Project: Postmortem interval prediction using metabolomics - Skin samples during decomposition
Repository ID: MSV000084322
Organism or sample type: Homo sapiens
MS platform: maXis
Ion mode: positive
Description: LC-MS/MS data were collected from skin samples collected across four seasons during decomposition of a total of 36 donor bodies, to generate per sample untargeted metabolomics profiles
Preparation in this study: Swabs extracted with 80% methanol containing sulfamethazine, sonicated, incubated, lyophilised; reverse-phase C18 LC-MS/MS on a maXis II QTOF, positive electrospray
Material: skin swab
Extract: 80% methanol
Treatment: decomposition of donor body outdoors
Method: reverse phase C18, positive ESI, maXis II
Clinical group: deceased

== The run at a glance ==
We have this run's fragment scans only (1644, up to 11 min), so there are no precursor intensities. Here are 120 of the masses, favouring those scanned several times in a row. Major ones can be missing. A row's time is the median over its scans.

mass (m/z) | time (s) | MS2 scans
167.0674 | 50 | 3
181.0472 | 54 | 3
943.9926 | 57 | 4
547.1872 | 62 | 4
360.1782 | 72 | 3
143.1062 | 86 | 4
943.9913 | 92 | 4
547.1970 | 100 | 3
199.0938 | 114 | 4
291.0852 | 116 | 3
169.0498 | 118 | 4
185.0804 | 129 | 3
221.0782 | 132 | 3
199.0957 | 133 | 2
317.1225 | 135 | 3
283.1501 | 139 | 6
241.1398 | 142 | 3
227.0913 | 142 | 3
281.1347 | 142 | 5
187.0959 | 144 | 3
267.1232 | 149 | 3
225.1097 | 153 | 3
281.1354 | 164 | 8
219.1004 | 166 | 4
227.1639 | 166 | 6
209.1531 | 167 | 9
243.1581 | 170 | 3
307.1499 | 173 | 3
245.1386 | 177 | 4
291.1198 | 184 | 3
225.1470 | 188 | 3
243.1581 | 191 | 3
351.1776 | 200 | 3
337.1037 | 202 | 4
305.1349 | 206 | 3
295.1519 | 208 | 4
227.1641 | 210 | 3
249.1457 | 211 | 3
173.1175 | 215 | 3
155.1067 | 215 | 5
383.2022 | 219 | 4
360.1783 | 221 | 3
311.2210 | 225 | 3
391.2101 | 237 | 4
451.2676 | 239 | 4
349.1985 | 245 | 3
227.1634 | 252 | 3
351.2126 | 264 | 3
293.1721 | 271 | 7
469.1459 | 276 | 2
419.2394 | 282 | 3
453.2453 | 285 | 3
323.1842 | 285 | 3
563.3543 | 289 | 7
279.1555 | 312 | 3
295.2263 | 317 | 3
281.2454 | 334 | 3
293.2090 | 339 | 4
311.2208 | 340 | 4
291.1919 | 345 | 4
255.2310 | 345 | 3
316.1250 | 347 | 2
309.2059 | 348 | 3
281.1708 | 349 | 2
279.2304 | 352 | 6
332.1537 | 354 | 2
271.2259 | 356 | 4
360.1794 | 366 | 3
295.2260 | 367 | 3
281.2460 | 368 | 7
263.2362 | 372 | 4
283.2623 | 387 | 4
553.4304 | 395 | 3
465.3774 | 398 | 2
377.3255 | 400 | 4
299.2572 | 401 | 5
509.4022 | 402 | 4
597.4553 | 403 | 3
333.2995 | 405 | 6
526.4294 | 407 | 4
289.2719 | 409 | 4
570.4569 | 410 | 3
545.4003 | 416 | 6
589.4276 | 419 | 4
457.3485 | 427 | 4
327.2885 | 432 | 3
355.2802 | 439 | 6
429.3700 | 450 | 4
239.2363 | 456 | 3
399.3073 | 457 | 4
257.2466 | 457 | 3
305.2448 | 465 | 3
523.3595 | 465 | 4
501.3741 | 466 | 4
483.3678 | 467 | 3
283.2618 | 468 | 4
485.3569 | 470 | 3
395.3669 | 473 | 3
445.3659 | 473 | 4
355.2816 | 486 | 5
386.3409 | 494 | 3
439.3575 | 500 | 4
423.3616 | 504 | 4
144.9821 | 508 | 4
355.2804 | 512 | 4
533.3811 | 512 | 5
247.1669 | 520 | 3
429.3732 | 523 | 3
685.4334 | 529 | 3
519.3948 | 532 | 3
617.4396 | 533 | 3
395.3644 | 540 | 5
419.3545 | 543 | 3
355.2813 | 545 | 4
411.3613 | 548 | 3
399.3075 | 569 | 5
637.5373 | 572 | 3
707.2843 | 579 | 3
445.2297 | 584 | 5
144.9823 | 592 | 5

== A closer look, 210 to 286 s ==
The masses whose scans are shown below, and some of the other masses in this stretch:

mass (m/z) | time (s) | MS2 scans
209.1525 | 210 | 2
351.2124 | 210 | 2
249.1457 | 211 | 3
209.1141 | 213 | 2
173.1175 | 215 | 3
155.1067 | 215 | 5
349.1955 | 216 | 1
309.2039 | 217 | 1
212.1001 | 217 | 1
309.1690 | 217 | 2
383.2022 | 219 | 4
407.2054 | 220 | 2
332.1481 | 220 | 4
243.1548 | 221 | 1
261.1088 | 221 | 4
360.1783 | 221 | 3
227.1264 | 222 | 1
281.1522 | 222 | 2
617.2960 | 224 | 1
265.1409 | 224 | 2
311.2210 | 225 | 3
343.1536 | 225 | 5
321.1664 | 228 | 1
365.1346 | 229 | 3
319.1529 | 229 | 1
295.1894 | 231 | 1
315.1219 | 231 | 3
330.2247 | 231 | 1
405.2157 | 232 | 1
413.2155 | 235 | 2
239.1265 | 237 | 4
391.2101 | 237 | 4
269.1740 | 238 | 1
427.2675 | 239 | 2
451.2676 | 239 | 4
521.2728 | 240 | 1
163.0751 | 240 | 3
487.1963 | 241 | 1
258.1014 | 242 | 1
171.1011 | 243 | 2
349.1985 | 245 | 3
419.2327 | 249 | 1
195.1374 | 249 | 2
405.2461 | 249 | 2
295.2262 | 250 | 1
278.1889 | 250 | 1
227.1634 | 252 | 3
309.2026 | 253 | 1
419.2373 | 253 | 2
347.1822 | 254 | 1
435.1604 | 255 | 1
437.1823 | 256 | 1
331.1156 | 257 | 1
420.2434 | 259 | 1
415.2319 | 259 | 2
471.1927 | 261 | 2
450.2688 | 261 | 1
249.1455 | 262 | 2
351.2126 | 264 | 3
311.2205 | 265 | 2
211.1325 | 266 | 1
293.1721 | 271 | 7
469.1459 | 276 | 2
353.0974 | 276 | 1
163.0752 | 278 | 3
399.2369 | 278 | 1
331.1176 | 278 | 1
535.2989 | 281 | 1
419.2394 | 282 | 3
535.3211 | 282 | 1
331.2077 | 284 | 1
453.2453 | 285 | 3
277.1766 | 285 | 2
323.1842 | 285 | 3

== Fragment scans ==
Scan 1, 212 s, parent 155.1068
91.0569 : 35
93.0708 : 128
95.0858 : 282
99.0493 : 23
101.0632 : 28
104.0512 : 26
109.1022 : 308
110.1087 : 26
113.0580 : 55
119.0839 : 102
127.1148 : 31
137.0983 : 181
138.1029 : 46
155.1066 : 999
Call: Likely formula C9H14O2 ([M+H]+, ion C9H15O2+). Class: Lactones. This scan alone may not settle the call.
Candidates for C9H14O2 [M+H]+, with the chance of each:
  Octahydrocoumarin, trans-(-)-, O=C1CCC2CCCCC2O1: 30%
  5-pent-1-enyloxolan-2-one, CCCC=CC1CCC(=O)O1: 16%
  5-(3-methylbut-1-enyl)oxolan-2-one, CC(C)C=CC1CCC(=O)O1: 4%
  5-(2,2-dimethylcyclopropyl)oxolan-2-one, CC1(C)CC1C1CCC(=O)O1: 3%
  none of these: 47%
Peak assignments:
  93.0708 C7H9+
  95.0858 C7H11+
  109.1022 C8H13+
  119.0839 C9H11+
  155.1066 C9H15O2+ (precursor)

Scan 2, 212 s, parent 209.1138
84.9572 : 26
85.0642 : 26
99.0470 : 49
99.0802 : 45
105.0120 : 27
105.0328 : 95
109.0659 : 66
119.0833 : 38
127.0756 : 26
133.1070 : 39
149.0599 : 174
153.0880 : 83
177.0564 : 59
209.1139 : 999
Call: Tentative composition C10H18NaO3+. The call may need more than this one scan.

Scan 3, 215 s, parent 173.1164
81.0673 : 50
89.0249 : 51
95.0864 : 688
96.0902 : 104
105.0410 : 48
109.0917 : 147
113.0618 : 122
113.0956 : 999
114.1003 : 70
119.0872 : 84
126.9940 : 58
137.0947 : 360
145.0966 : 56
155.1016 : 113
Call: Likely formula C9H16O3 ([M+H]+, ion C9H17O3+). This scan alone may not settle the call.
Peak assignments:
  89.0249 C3H5O3+
  95.0864 C7H11+
  113.0956 C7H13O+
  119.0872 C9H11+
  137.0947 C9H13O+

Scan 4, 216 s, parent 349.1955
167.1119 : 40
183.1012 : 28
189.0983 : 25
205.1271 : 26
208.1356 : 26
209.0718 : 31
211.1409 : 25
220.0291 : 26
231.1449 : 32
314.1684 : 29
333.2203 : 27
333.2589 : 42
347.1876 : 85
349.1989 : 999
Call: No confident match or formula.

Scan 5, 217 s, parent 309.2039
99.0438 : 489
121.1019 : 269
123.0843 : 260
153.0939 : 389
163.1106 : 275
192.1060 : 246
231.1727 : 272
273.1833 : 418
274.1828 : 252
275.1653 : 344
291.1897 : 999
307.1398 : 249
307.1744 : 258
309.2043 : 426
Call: Tentative composition C18H29O4+. This scan alone may not settle the call.

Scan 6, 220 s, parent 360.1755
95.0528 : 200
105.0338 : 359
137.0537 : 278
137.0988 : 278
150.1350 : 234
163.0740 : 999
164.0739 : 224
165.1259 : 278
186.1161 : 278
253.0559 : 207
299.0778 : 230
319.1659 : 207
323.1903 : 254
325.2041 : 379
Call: Tentative composition C20H26NO5+. This scan alone may not settle the call. Some main peaks are unassigned, so the spectrum may be mixed.

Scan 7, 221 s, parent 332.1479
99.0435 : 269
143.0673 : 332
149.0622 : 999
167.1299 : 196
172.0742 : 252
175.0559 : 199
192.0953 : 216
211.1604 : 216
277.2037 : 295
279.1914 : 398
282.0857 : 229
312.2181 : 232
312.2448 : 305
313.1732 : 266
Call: Ion formula C18H22NO5+; adduct and structure open. This scan alone may not settle the call. Some main peaks are unassigned, so the spectrum may be mixed.

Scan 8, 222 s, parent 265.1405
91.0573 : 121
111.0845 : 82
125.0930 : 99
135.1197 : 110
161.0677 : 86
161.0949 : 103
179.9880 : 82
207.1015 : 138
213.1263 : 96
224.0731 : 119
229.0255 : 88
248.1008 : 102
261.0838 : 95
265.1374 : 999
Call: Unassigned.

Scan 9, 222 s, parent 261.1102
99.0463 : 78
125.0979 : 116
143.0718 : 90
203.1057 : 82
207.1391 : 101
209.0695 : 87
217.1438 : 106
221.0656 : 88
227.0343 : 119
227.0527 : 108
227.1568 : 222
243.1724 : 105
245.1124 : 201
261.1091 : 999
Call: Tentative composition C13H18NaO4+. This ion alone may not settle the call.

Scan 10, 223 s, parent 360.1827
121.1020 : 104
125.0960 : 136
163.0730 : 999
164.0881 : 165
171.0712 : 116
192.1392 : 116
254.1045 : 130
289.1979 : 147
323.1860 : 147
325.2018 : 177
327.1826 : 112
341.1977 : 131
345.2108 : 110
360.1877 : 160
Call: Tentative composition C20H26NO5+. This scan alone may not settle the call. Some main peaks are unassigned, so the spectrum may be mixed.

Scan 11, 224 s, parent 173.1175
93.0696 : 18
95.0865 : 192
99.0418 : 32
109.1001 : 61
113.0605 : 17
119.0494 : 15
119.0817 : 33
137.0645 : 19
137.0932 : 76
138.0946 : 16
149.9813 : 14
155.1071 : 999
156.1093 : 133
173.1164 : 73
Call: Likely formula C9H16O3 ([M+H]+, ion C9H17O3+).
Candidates for C9H16O3 [M+H]+, with the chance of each:
  4-oxononanoic acid, CCCCCC(=O)CCC(=O)O: 20%
  6-(2-hydroxybutyl)oxan-2-one, CCC(O)CC1CCCC(=O)O1: 6%
  none of these: 74%
Peak assignments:
  95.0865 C7H11+
  109.1001 C8H13+
  155.1071 C9H15O2+
  173.1164 C9H17O3+ (precursor)

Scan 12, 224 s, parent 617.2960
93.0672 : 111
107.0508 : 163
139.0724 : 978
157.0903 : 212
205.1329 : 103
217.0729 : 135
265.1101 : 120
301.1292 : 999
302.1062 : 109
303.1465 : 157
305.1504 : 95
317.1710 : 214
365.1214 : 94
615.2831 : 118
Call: Tentative composition C33H45O11+. This scan alone may not settle the call.

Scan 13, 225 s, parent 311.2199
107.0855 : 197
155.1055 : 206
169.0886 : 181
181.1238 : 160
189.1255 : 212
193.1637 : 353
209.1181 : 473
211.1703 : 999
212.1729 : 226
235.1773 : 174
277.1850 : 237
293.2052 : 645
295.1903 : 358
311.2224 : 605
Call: Tentative composition C18H31O4+.

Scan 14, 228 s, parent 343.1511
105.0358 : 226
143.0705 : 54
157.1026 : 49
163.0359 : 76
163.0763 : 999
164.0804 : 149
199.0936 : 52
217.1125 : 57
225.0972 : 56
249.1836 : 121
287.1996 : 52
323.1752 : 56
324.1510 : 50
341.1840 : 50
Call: [M+H]+ of C20H22O5; best candidate, uncertain: Di(propylene glycol) dibenzoate, CC(COCC(C)OC(=O)c1ccccc1)OC(=O)c1ccccc1.
Candidates for C20H22O5 [M+H]+, with the chance of each:
  Di(propylene glycol) dibenzoate, CC(COCC(C)OC(=O)c1ccccc1)OC(=O)c1ccccc1: 54%
  2-(2-benzoyloxypropoxy)propyl benzoate, CC(COC(=O)c1ccccc1)OCC(C)OC(=O)c1ccccc1: 7%
  3-(3-benzoyloxypropoxy)propyl benzoate, O=C(OCCCOCCCOC(=O)c1ccccc1)c1ccccc1: 4%
  none of these: 35%
Peak assignments:
  143.0705 C7H11O3+
  157.1026 C12H13+
  163.0763 C10H11O2+

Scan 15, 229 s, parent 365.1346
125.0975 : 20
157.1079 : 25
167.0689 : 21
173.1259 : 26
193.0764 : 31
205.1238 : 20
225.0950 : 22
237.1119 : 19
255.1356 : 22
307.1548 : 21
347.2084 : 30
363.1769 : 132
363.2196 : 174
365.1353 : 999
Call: Ion formula C20H22NaO5+; adduct and structure open. This ion alone may not settle the call.

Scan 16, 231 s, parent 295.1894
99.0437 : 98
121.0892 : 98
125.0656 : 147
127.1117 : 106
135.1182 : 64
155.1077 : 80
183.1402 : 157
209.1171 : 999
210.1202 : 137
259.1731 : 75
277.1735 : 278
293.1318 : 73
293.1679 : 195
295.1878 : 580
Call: Tentative composition C17H27O4+. This scan alone may not settle the call.
Peak assignments:
  99.0437 C5H7O2+
  127.1117 C8H15O+
  135.1182 C10H15+
  155.1077 C9H15O2+
  209.1171 C12H17O3+
  295.1878 C17H27O4+ (precursor)

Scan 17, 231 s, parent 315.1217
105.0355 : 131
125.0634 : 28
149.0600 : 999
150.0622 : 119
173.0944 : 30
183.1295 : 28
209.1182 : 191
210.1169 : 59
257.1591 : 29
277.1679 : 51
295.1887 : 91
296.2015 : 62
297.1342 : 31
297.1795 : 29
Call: Tentatively Diethylene glycol dibenzoate, O=C(OCCOCCOC(=O)c1ccccc1)c1ccccc1 or a related isomer (C18H18O5, [M+H]+).
Candidates for C18H18O5 [M+H]+, with the chance of each:
  Diethylene glycol dibenzoate, O=C(OCCOCCOC(=O)c1ccccc1)c1ccccc1: 43%
  none of these: 57%
Peak assignments:
  149.0600 C9H9O2+

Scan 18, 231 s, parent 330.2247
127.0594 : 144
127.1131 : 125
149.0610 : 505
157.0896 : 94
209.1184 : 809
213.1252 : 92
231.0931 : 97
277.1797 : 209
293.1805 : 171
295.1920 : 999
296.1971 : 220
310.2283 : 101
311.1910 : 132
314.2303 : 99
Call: Candidate ion formulas, none certain: C17H32NO5+, score 0.18.

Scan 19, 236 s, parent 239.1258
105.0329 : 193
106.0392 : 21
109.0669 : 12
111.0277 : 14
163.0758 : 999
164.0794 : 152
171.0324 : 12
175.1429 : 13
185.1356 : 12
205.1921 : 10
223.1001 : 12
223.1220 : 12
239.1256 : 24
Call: Likely formula C13H18O4 ([M+H]+, ion C13H19O4+). Class: Benzene and substituted derivatives.
Peak assignments:
  105.0329 C7H5O+
  163.0758 C10H11O2+
  239.1256 C13H19O4+ (precursor)

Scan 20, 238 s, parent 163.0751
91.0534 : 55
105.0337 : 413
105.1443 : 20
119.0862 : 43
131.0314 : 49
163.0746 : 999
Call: Ion formula C10H11O2+; adduct and structure open. Possibly formed in the source.
Peak assignments:
  91.0534 C7H7+
  105.0337 C7H5O+
  119.0862 C9H11+
  163.0746 C10H11O2+ (precursor)

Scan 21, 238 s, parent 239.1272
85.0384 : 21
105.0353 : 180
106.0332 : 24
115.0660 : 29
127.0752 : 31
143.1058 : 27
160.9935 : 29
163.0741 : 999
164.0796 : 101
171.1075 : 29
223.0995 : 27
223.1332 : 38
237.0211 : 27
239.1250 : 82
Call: Likely formula C13H18O4 ([M+H]+, ion C13H19O4+). Class: Benzene and substituted derivatives.
Peak assignments:
  105.0353 C7H5O+
  163.0741 C10H11O2+

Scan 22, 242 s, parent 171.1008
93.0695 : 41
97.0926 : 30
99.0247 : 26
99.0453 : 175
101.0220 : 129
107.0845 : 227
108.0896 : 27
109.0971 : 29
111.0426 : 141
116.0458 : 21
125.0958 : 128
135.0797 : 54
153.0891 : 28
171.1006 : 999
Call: Ion formula C9H15O3+; adduct and structure open.
Peak assignments:
  93.0695 C7H9+
  99.0453 C5H7O2+
  101.0220 C4H5O3+
  107.0845 C8H11+
  111.0426 C6H7O2+
  125.0958 C8H13O+
  135.0797 C9H11O+
  171.1006 C9H15O3+ (precursor)

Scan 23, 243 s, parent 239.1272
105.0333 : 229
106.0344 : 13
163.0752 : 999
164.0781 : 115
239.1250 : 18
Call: Likely formula C13H18O4 ([M+H]+, ion C13H19O4+). Class: Benzene and substituted derivatives.
Peak assignments:
  105.0333 C7H5O+
  163.0752 C10H11O2+

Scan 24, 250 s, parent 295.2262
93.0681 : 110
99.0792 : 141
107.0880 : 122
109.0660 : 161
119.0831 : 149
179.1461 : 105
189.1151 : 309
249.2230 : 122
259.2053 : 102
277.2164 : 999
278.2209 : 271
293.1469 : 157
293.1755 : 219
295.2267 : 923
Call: Ion formula C18H31O3+; adduct and structure open.
Peak assignments:
  99.0792 C6H11O+
  109.0660 C7H9O+
  249.2230 C17H29O+
  259.2053 C18H27O+
  277.2164 C18H29O2+
  295.2267 C18H31O3+ (precursor)

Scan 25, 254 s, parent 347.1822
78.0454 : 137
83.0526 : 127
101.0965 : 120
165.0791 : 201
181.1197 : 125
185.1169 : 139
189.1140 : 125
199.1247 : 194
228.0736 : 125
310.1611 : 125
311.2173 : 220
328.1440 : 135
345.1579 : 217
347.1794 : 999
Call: Tentative composition C18H28NaO5+. This ion alone may not settle the call.

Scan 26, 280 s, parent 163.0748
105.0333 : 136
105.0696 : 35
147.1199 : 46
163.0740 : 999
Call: Ion formula C10H11O2+; adduct and structure open. Possibly formed in the source.
Peak assignments:
  105.0333 C7H5O+
  105.0696 C8H9+
  163.0740 C10H11O2+ (precursor)

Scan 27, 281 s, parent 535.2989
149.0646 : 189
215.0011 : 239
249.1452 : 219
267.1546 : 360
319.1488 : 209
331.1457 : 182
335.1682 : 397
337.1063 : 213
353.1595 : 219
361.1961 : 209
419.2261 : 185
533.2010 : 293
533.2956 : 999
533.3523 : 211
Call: No annotation.

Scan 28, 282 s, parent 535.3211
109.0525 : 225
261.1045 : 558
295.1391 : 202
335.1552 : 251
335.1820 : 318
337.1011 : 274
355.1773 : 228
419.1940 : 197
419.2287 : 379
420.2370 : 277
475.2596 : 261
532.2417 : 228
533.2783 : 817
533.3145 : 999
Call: Unknown.

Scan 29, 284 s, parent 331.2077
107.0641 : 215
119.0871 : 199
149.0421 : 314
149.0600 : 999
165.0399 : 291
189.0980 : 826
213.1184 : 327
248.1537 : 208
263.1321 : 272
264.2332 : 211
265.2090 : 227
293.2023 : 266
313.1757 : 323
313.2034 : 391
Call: Ion formula C17H31O6+; adduct and structure open. This scan alone may not settle the call. Some main peaks are unassigned, so the spectrum may be mixed.

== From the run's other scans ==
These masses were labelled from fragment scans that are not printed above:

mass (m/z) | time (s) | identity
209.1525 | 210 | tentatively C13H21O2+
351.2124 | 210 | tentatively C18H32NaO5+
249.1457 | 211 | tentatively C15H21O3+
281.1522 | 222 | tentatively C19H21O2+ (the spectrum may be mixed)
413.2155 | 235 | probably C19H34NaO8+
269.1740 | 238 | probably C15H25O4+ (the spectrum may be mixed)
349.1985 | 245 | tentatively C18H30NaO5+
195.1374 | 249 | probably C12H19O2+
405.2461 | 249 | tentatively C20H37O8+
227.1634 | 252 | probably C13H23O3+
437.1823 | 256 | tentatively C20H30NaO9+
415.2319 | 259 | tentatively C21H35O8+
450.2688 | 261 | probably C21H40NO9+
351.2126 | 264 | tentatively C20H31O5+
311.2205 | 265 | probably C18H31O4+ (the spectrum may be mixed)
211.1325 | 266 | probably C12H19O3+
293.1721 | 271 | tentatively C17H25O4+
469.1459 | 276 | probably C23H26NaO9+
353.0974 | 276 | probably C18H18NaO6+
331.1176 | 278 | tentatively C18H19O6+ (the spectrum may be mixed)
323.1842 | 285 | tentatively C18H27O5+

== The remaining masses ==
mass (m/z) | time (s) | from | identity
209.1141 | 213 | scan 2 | tentatively C10H18NaO3+
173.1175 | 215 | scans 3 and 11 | probably C9H16O3 [M+H]+
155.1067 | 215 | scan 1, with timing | probably [M+H-H2O]+ of the molecule that gives 173.1175 (C9H16O3)
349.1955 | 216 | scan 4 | no label
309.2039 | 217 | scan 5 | tentatively C18H29O4+
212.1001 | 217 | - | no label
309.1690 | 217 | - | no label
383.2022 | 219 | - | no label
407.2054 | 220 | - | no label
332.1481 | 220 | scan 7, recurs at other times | probably C18H22NO5+ (the spectrum may be mixed) (perhaps background, or a peak's tail)
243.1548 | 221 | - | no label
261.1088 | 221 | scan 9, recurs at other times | tentatively C13H18NaO4+ (perhaps background, or a peak's tail)
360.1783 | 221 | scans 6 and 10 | tentatively C20H26NO5+ (the spectrum may be mixed)
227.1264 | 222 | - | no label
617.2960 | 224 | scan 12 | tentatively C33H45O11+
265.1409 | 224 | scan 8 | no label
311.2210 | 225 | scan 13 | tentatively C18H31O4+
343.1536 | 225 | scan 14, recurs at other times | tentatively Di(propylene glycol) dibenzoate, C20H22O5 [M+H]+, usually a lab contaminant (perhaps background, or a peak's tail)
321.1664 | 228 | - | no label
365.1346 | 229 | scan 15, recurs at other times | probably C20H22NaO5+ (perhaps background, or a peak's tail)
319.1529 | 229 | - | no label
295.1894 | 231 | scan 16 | tentatively C17H27O4+
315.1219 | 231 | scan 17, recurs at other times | tentatively Diethylene glycol dibenzoate or an isomer, C18H18O5 [M+H]+, usually a lab contaminant (perhaps background, or a peak's tail)
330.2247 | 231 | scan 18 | no label
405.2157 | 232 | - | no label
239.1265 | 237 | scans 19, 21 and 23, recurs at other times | probably C13H18O4 [M+H]+ (perhaps background, or a peak's tail)
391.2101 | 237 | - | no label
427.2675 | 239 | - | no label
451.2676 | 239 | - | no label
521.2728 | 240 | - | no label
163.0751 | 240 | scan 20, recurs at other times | C10H11O2+ (perhaps background, or a peak's tail)
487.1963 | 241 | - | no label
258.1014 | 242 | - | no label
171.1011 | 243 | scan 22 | C9H15O3+
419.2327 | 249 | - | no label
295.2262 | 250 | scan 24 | C18H31O3+
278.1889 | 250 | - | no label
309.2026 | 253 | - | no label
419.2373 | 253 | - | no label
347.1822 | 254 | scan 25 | tentatively C18H28NaO5+
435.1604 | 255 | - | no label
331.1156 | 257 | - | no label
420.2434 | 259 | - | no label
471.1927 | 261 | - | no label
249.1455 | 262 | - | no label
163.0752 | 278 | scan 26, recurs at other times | C10H11O2+ (perhaps background, or a peak's tail)
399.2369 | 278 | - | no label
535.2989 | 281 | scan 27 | no label
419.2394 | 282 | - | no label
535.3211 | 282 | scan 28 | no label
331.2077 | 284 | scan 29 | probably C17H31O6+ (the spectrum may be mixed)
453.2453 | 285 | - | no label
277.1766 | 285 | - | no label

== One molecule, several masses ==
- At 215 s, 2 masses probably come from one molecule, C9H16O3: 173.1175 [M+H]+ and 155.1067 [M+H-H2O]+.